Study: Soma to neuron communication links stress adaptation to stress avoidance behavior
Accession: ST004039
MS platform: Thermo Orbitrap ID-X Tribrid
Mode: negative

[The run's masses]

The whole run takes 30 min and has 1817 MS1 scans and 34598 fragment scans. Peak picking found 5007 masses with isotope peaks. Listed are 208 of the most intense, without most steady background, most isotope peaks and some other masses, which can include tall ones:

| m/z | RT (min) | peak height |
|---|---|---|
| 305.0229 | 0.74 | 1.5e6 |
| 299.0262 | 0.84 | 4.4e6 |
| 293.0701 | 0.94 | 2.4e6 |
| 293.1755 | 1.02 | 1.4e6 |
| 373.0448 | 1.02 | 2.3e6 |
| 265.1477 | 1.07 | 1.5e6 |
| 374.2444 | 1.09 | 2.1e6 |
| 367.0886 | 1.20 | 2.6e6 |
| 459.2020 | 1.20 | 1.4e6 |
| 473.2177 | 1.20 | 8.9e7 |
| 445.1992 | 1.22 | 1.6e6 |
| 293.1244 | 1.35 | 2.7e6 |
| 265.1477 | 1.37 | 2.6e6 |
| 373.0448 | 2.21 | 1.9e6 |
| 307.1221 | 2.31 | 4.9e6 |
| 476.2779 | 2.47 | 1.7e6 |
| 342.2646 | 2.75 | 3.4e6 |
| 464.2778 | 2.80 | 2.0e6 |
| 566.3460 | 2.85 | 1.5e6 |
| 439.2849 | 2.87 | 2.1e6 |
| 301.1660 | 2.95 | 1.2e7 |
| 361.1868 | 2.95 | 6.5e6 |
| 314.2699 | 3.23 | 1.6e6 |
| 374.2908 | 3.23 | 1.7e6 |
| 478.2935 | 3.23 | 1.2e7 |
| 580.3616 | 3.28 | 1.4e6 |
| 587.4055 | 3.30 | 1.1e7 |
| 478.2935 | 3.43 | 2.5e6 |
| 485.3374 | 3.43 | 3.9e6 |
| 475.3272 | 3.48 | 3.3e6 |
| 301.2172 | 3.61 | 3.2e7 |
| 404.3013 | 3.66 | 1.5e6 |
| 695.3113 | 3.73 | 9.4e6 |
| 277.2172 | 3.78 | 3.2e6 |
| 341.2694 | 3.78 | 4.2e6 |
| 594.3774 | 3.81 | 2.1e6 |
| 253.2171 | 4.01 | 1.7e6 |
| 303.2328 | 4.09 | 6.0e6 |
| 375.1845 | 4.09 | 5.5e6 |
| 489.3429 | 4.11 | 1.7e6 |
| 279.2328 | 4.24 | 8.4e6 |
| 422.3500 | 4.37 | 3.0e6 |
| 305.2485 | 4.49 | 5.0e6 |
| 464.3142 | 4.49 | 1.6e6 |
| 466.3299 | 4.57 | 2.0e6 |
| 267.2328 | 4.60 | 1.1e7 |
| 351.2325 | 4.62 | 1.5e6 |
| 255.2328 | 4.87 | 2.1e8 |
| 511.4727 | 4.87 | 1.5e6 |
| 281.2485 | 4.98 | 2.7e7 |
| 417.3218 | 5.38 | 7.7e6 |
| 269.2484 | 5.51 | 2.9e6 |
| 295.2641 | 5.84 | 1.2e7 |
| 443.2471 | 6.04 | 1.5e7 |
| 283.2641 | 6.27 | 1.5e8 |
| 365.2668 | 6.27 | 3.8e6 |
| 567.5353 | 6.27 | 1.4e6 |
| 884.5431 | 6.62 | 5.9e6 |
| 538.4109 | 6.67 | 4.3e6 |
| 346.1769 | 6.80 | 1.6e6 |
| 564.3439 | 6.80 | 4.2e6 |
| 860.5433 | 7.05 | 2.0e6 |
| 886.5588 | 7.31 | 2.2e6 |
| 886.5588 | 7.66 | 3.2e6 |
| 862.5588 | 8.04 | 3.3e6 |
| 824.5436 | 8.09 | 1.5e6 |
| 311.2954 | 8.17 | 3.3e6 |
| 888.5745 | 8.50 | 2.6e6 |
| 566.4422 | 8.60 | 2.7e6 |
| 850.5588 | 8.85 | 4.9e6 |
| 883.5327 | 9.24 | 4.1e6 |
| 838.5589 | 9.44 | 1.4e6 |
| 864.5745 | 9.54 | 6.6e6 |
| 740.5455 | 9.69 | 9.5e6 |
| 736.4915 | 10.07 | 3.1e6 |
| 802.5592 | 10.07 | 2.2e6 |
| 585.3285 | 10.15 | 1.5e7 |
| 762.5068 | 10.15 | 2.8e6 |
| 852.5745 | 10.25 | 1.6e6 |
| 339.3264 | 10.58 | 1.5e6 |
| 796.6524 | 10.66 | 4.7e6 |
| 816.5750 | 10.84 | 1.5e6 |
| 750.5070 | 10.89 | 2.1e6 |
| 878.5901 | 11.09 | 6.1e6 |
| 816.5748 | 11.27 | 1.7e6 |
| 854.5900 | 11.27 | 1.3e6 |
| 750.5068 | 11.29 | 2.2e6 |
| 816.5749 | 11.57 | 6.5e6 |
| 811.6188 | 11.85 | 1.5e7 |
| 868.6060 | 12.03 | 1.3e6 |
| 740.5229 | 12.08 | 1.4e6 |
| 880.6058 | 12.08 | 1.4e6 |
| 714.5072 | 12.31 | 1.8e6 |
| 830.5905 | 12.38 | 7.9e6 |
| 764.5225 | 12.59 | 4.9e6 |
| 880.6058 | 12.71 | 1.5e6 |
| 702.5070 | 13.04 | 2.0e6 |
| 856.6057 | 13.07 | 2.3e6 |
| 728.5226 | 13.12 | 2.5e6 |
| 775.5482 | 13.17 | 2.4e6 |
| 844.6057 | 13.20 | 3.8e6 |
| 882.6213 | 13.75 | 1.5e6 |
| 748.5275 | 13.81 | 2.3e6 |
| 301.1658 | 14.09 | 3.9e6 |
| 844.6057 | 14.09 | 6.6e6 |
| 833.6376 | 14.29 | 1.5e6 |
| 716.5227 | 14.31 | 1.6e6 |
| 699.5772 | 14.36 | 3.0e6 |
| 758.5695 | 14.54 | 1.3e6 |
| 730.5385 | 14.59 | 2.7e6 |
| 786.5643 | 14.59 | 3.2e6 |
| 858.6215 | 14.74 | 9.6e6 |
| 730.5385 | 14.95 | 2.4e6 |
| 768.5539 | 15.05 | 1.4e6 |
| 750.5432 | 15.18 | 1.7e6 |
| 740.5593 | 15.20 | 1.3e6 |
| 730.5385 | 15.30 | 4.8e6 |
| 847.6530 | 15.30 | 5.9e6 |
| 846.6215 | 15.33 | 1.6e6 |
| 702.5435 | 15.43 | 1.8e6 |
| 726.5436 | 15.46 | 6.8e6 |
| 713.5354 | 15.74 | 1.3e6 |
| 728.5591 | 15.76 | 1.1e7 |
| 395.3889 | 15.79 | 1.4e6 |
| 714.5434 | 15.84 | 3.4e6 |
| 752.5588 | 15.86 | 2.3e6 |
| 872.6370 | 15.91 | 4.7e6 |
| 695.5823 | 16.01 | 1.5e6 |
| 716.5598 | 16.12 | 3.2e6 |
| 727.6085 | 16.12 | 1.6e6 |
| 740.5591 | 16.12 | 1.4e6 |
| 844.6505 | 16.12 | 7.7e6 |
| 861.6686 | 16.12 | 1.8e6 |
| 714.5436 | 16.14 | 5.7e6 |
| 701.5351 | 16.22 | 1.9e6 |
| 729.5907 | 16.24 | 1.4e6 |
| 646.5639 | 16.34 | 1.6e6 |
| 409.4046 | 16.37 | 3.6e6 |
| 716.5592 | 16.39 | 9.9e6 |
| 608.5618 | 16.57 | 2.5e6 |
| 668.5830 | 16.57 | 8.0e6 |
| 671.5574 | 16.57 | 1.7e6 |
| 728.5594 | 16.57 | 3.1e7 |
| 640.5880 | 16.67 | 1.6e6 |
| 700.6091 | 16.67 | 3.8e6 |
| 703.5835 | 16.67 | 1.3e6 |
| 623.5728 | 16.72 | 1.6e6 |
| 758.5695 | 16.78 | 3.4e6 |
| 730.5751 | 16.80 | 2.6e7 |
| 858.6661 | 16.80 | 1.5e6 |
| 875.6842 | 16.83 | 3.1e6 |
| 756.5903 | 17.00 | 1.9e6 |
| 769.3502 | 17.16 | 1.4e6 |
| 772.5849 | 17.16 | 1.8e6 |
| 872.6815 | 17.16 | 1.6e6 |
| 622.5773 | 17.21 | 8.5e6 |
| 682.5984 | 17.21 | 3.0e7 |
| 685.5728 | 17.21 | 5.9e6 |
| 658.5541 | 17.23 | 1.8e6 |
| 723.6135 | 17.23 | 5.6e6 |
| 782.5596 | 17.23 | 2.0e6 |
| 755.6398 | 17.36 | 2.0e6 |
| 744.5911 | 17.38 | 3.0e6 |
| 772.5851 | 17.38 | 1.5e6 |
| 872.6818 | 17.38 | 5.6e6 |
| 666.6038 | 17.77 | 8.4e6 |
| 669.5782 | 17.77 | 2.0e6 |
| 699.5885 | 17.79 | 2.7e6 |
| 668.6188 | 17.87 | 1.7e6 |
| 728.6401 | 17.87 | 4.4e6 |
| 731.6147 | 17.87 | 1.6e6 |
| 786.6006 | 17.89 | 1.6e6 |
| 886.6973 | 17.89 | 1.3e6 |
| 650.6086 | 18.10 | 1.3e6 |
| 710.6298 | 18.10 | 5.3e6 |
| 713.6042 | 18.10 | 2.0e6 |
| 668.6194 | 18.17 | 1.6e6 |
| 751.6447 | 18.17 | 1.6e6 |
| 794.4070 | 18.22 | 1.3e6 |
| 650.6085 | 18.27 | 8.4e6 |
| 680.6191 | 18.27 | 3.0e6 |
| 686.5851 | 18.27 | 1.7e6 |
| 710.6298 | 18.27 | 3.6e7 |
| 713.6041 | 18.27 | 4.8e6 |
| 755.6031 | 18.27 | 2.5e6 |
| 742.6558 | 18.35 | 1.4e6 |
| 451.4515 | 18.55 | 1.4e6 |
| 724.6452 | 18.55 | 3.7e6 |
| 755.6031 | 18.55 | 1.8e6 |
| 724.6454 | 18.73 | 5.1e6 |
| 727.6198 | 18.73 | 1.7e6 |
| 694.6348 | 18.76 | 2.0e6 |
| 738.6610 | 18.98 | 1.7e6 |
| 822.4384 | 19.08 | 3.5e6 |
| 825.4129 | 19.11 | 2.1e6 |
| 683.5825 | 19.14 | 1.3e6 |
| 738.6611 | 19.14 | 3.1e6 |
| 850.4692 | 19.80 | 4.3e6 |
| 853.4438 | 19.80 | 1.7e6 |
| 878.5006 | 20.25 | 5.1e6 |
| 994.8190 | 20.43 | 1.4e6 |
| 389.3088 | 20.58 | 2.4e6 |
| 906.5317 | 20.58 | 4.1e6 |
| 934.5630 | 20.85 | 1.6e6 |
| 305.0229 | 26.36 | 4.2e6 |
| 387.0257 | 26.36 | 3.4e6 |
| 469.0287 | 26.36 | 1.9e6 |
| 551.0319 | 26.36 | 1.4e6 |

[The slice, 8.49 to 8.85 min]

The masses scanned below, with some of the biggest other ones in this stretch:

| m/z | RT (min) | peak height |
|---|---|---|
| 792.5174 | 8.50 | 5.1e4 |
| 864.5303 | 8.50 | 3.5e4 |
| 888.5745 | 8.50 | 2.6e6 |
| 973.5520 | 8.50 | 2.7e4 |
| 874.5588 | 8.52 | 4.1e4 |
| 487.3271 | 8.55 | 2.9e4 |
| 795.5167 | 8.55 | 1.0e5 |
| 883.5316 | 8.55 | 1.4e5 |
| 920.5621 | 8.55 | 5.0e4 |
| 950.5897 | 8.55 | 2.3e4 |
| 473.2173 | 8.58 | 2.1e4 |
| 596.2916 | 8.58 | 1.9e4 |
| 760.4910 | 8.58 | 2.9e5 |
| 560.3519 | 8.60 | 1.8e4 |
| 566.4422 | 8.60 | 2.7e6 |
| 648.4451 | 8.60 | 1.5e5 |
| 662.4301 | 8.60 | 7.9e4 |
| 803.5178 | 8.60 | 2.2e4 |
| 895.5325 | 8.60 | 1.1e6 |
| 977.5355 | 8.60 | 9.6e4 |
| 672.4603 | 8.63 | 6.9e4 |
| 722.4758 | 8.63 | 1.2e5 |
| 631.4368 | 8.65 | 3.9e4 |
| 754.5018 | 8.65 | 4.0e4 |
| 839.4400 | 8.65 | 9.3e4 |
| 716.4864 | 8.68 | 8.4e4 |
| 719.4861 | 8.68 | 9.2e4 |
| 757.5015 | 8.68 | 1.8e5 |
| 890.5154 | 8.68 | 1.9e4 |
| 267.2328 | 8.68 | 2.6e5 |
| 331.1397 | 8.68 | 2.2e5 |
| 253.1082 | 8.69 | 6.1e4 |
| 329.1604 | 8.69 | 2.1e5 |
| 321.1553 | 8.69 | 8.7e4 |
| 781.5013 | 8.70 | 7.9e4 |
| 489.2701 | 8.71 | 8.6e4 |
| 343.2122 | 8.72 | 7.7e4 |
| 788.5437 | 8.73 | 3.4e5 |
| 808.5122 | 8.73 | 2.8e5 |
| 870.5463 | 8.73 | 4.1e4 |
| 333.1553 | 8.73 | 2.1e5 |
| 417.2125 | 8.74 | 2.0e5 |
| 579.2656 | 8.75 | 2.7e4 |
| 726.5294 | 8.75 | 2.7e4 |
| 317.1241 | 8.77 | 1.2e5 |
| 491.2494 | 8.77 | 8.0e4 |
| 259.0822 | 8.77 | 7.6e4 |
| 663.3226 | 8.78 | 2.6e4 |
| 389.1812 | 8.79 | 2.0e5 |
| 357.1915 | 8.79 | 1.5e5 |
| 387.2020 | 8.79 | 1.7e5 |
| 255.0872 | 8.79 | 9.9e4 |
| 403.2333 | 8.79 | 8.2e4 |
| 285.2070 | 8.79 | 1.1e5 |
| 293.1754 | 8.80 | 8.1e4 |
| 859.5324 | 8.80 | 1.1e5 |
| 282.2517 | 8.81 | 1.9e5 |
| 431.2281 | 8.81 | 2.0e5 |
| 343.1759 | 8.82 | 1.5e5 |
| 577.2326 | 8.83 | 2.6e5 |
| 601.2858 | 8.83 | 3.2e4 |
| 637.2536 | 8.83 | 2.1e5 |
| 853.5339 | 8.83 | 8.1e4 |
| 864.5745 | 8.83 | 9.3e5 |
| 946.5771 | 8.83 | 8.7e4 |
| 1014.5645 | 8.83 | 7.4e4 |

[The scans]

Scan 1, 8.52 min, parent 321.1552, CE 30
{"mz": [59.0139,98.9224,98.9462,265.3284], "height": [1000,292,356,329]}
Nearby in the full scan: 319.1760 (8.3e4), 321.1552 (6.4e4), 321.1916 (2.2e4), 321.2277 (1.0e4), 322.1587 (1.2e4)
Best ion formula, uncertain: C14H25O8-. (p = 0.54).
Peaks:
- 59.0139 C2H3O2-

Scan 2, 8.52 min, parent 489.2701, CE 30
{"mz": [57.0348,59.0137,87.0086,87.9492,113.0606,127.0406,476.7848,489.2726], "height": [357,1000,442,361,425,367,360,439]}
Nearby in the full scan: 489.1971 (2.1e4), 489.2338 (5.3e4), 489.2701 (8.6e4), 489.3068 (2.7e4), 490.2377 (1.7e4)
Best ion formula, uncertain: C24H41O10-. This scan alone may not settle the call. (p = 0.86) The spectrum may be mixed.
Peaks:
- 489.2726 C24H41O10- (precursor)
- 127.0406 C6H7O3-
- 113.0606 C6H9O2-
- 87.0086 C3H3O3-
- 59.0137 C2H3O2-
- 57.0348 C3H5O-

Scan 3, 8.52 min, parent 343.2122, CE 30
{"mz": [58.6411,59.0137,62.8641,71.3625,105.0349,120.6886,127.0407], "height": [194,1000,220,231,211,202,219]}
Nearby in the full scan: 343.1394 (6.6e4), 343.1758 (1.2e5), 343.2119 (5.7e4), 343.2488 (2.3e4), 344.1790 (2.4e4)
Ion formula C18H31O6-; adduct and structure open. (p = 0.94) The spectrum may be mixed.
Peaks:
- 127.0407 C6H7O3-
- 105.0349 C7H5O-
- 59.0137 C2H3O2-

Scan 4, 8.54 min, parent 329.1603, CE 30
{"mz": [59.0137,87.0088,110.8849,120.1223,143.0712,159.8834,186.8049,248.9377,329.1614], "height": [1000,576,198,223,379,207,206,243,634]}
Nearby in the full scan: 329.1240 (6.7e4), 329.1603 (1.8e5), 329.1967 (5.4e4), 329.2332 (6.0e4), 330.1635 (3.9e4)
Best ion formula, uncertain: C16H25O7-. This scan alone may not settle the call. (p = 0.83) The spectrum may be mixed.
Peaks:
- 329.1614 C16H25O7- (precursor)
- 143.0712 C7H11O3-
- 87.0088 C3H3O3-
- 59.0137 C2H3O2-

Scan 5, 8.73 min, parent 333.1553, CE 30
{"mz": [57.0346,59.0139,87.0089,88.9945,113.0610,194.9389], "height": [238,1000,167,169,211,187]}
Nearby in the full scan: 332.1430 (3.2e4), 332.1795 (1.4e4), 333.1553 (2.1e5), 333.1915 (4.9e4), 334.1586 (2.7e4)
Ion formula C15H25O8-; adduct and structure open. (p = 0.98).
Peaks:
- 113.0610 C6H9O2-
- 87.0089 C3H3O3-
- 59.0139 C2H3O2-
- 57.0346 C3H5O-

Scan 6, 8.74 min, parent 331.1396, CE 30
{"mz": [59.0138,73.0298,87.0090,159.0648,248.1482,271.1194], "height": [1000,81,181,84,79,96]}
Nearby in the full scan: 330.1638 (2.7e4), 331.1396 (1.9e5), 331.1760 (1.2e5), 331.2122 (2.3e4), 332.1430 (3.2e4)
Ion formula C15H23O8-; adduct and structure open. (p = 0.99).
Peaks:
- 271.1194 C13H19O6-
- 87.0090 C3H3O3-
- 73.0298 C3H5O2-
- 59.0138 C2H3O2-

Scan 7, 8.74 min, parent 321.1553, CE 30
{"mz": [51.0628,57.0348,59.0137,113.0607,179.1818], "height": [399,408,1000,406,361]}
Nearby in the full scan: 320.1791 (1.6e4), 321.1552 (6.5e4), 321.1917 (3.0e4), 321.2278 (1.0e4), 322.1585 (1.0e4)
Ion formula C14H25O8-; adduct and structure open. (p = 0.97).
Peaks:
- 113.0607 C6H9O2-
- 59.0137 C2H3O2-
- 57.0348 C3H5O-

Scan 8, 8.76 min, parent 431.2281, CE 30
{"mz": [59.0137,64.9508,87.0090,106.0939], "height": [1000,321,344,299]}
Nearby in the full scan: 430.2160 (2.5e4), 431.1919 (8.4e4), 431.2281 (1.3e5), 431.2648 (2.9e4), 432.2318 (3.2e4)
Ion formula C21H35O9-; adduct and structure open. This scan alone may not settle the call. (p = 0.95) The spectrum may be mixed.
Peaks:
- 87.0090 C3H3O3-
- 59.0137 C2H3O2-

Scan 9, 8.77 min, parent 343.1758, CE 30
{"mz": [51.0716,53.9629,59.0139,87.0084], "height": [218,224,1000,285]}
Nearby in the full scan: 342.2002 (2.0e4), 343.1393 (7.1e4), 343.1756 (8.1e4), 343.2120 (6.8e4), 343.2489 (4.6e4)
Ion formula C17H27O7-; adduct and structure open. (p = 0.92).
Peaks:
- 87.0084 C3H3O3-
- 59.0139 C2H3O2-

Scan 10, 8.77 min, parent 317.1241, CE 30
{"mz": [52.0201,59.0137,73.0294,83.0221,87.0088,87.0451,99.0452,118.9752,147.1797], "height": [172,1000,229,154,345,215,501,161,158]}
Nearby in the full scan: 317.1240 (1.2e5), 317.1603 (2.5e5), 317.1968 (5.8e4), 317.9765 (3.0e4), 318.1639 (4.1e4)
Ion formula C14H21O8-; adduct and structure open. (p = 0.99).
Peaks:
- 99.0452 C5H7O2-
- 87.0451 C4H7O2-
- 87.0088 C3H3O3-
- 73.0294 C3H5O2-
- 59.0137 C2H3O2-

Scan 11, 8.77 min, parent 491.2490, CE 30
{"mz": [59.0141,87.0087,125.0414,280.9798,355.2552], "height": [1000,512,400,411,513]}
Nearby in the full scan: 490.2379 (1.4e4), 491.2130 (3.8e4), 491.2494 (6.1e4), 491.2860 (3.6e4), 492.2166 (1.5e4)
Ion formula C23H39O11-; adduct and structure open. Another ion of the same compound would help confirm this. (p = 0.92).
Peaks:
- 87.0087 C3H3O3-
- 59.0141 C2H3O2-

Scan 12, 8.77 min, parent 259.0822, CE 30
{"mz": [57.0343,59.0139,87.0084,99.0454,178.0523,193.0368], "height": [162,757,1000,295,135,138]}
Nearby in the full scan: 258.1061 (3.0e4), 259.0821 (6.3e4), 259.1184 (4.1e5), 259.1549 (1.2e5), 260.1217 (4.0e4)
Ion formula C11H15O7-; adduct and structure open. (p = 0.99).
Peaks:
- 99.0454 C5H7O2-
- 87.0084 C3H3O3-
- 59.0139 C2H3O2-
- 57.0343 C3H5O-

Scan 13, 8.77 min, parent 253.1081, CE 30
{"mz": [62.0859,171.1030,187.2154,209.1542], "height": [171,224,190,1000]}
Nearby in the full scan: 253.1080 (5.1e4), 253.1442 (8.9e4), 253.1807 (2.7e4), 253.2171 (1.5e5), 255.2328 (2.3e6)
Best ion formula, uncertain: C13H17O5-. Possibly formed in the source. The spectrum may be mixed.

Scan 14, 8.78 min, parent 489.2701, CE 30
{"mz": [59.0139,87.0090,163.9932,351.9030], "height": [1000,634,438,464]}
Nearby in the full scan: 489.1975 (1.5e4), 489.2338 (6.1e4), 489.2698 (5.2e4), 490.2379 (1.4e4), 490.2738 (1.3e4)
Best ion formula, uncertain: C24H41O10-. This scan alone may not settle the call. (p = 0.89) The spectrum may be mixed.
Peaks:
- 87.0090 C3H3O3-
- 59.0139 C2H3O2-

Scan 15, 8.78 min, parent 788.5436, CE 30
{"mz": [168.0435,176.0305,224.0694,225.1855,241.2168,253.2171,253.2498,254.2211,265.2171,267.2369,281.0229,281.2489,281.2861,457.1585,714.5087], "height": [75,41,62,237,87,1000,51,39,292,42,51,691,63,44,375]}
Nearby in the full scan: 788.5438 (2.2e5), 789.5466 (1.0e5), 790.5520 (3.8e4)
phosphatidylcholine; PC 16:1_16:1; C40H76NO8P; [M+CH3COO]-.
Peaks:
- 714.5087 C39H73NO8P-
- 281.2489 C18H33O2-
- 281.0229 C12H10O6P-
- 265.2171 C17H29O2-
- 253.2171 C16H29O2-
- 241.2168 C15H29O2-
- 225.1855 C14H25O2-
- 224.0694 C7H15NO5P-
- 168.0435 C4H11NO4P-

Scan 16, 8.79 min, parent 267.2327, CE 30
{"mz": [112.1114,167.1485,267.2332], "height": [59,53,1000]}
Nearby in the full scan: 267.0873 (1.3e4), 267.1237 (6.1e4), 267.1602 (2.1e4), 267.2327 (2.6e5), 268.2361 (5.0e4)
Ion formula C17H31O2-; adduct and structure open. This scan alone may not settle the call.

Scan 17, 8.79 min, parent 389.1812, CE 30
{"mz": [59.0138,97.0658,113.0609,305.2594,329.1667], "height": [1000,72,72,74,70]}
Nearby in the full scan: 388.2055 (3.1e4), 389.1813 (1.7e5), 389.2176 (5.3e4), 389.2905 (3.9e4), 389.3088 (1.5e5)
Ion formula C18H29O9-; adduct and structure open. (p = 0.98).
Peaks:
- 113.0609 C6H9O2-
- 97.0658 C6H9O-
- 59.0138 C2H3O2-

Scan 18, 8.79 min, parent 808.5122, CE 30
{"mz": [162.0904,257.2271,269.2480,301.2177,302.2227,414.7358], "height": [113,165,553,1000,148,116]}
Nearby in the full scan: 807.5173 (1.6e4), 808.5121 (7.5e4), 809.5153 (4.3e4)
Likely the lipid PE 38:6 (C43H74NO8P, [M+HCOO]-). (p = 0.72).
Peaks:
- 301.2177 C20H29O2-
- 269.2480 C17H33O2-
- 257.2271 C19H29-

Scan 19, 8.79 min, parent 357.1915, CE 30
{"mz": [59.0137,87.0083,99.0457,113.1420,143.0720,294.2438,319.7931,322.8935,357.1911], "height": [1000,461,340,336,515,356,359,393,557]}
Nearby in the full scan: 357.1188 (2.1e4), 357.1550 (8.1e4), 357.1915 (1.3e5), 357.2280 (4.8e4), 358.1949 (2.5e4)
Best ion formula, uncertain: C18H29O7-. (p = 0.69) The spectrum may be mixed.
Peaks:
- 357.1911 C18H29O7- (precursor)
- 143.0720 C7H11O3-
- 99.0457 C5H7O2-
- 87.0083 C3H3O3-
- 59.0137 C2H3O2-

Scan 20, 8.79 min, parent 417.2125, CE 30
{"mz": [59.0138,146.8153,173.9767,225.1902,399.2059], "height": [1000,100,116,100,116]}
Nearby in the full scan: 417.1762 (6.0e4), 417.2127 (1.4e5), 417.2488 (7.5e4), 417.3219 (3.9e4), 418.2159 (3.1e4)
Ion formula C20H33O9-; adduct and structure open. This scan alone may not settle the call. (p = 0.95) The spectrum may be mixed.
Peaks:
- 59.0138 C2H3O2-

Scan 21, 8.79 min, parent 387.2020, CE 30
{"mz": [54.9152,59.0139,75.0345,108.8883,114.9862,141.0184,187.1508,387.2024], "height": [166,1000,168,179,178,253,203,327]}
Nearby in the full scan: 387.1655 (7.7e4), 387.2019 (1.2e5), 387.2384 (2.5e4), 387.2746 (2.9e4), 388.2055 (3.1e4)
Best ion formula, uncertain: C19H31O8-. This scan alone may not settle the call. (p = 0.88) The spectrum may be mixed.
Peaks:
- 387.2024 C19H31O8- (precursor)
- 141.0184 C6H5O4-
- 59.0139 C2H3O2-

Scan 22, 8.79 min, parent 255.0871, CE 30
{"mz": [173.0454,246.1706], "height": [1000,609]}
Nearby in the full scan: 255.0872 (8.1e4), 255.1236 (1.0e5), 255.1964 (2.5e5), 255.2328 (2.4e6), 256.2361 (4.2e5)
Ion formula C12H15O6-; adduct and structure open. This scan alone may not settle the call. (p = 0.97) The spectrum may be mixed.
Peaks:
- 173.0454 C7H9O5-

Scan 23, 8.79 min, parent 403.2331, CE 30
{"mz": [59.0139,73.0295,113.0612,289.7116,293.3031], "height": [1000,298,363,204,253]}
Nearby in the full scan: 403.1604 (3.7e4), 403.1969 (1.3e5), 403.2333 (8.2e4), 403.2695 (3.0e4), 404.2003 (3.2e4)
Ion formula C20H35O8-; adduct and structure open. (p = 0.98).
Peaks:
- 113.0612 C6H9O2-
- 73.0295 C3H5O2-
- 59.0139 C2H3O2-

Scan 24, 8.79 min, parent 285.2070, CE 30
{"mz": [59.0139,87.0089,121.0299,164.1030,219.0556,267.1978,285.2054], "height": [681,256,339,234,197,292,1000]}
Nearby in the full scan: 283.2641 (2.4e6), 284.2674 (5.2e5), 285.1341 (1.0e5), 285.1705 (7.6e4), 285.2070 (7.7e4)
Ion formula C16H29O4-; adduct and structure open. (p = 1.00).
Peaks:
- 285.2054 C16H29O4- (precursor)
- 121.0299 C7H5O2-
- 87.0089 C3H3O3-
- 59.0139 C2H3O2-

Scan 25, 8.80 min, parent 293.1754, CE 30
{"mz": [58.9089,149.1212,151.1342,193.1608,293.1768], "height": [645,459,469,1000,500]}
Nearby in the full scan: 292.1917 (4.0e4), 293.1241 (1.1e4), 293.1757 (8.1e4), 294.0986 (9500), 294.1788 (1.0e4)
Ion formula C17H25O4-; adduct and structure open. This scan alone may not settle the call. Some main peaks are unassigned, so the spectrum may be mixed.

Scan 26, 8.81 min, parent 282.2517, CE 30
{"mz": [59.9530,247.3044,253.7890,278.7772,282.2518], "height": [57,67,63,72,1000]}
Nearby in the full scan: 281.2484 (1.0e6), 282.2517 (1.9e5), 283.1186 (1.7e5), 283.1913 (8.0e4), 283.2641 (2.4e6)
Best ion formula, uncertain: C18H33O2-. The selected precursor is its M+1 isotope peak.

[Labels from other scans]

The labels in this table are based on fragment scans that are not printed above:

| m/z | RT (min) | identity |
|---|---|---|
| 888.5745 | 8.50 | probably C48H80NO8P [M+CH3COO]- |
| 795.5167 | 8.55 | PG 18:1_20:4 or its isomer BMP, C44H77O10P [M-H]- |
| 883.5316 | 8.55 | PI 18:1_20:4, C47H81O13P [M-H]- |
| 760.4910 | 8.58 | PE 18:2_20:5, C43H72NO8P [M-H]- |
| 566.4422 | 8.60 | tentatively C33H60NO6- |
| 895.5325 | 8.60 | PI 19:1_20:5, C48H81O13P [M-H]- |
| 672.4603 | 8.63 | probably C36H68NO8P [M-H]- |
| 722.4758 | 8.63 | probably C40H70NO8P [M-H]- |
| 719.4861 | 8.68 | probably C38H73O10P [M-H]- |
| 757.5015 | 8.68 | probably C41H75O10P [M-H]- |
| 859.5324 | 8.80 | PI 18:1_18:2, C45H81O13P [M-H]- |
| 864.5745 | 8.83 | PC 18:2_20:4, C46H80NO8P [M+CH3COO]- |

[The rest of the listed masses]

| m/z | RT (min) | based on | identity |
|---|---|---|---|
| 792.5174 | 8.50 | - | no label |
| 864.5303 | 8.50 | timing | probably [M+Cl]- of the molecule that gives 888.5745 (C48H80NO8P) |
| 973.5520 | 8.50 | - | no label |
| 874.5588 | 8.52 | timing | probably [M+HCOO]- of the molecule that gives 888.5745 (C48H80NO8P) |
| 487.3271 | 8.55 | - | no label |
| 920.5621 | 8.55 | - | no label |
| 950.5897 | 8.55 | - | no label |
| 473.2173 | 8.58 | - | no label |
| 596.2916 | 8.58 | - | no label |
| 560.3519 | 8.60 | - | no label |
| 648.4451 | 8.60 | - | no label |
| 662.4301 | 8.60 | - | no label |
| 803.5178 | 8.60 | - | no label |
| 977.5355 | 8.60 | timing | probably [M-H+CH3COONa]- of the molecule that gives 895.5325 (PI 19:1_20:5) |
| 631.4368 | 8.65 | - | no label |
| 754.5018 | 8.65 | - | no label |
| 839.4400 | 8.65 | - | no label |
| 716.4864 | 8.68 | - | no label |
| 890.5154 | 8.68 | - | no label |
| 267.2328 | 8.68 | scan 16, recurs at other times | probably C17H31O2- (perhaps background, or a peak's tail) |
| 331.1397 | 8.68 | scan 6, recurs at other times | C15H23O8- (perhaps background, or a peak's tail) |
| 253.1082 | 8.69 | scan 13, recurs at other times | tentatively C13H17O5- (the spectrum may be mixed) (perhaps background, or a peak's tail) |
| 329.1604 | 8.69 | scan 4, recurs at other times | tentatively C16H25O7- (the spectrum may be mixed) (perhaps background, or a peak's tail) |
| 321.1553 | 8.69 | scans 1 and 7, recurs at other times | tentatively C14H25O8- (perhaps background, or a peak's tail) |
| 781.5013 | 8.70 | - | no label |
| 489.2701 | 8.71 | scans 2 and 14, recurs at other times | tentatively C24H41O10- (the spectrum may be mixed) (perhaps background, or a peak's tail) |
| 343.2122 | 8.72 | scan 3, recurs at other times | C18H31O6- (the spectrum may be mixed) (perhaps background, or a peak's tail) |
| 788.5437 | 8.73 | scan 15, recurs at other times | PC 16:1_16:1, C40H76NO8P [M+CH3COO]- (perhaps background, or a peak's tail) |
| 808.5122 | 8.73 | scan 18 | likely PE 38:6, C43H74NO8P [M+HCOO]- |
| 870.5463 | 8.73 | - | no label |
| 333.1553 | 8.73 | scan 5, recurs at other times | C15H25O8- (perhaps background, or a peak's tail) |
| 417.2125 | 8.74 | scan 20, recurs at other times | probably C20H33O9- (the spectrum may be mixed) (perhaps background, or a peak's tail) |
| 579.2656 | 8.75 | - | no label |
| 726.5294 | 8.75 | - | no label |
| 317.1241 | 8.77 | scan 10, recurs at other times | C14H21O8- (perhaps background, or a peak's tail) |
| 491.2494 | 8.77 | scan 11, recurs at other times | probably C23H39O11- (perhaps background, or a peak's tail) |
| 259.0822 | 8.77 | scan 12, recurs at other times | C11H15O7- (perhaps background, or a peak's tail) |
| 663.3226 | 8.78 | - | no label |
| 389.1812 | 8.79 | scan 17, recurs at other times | C18H29O9- (perhaps background, or a peak's tail) |
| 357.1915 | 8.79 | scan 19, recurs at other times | tentatively C18H29O7- (the spectrum may be mixed) (perhaps background, or a peak's tail) |
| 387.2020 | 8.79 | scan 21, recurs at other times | tentatively C19H31O8- (the spectrum may be mixed) (perhaps background, or a peak's tail) |
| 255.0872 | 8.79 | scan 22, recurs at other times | probably C12H15O6- (the spectrum may be mixed) (perhaps background, or a peak's tail) |
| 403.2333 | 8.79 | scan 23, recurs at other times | C20H35O8- (perhaps background, or a peak's tail) |
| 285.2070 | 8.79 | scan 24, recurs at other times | C16H29O4- (perhaps background, or a peak's tail) |
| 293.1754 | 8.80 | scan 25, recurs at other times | probably C17H25O4- (the spectrum may be mixed) (perhaps background, or a peak's tail) |
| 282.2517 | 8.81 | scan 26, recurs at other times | perhaps an isotope peak of C18H33O2- (perhaps background, or a peak's tail) |
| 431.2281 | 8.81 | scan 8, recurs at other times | probably C21H35O9- (the spectrum may be mixed) (perhaps background, or a peak's tail) |
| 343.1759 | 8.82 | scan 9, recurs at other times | C17H27O7- (perhaps background, or a peak's tail) |
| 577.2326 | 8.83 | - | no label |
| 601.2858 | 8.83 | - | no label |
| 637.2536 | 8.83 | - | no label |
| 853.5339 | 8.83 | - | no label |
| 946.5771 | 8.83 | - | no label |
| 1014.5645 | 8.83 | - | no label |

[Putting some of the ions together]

- At 8.50 min, 3 masses probably come from one molecule, C48H80NO8P: 888.5745 [M+CH3COO]-, 874.5588 [M+HCOO]- and 864.5303 [M+Cl]-.
- At 8.60 min, 2 masses probably come from one molecule, PI 19:1_20:5 (C48H81O13P): 895.5325 [M-H]- and 977.5355 [M-H+CH3COONa]-.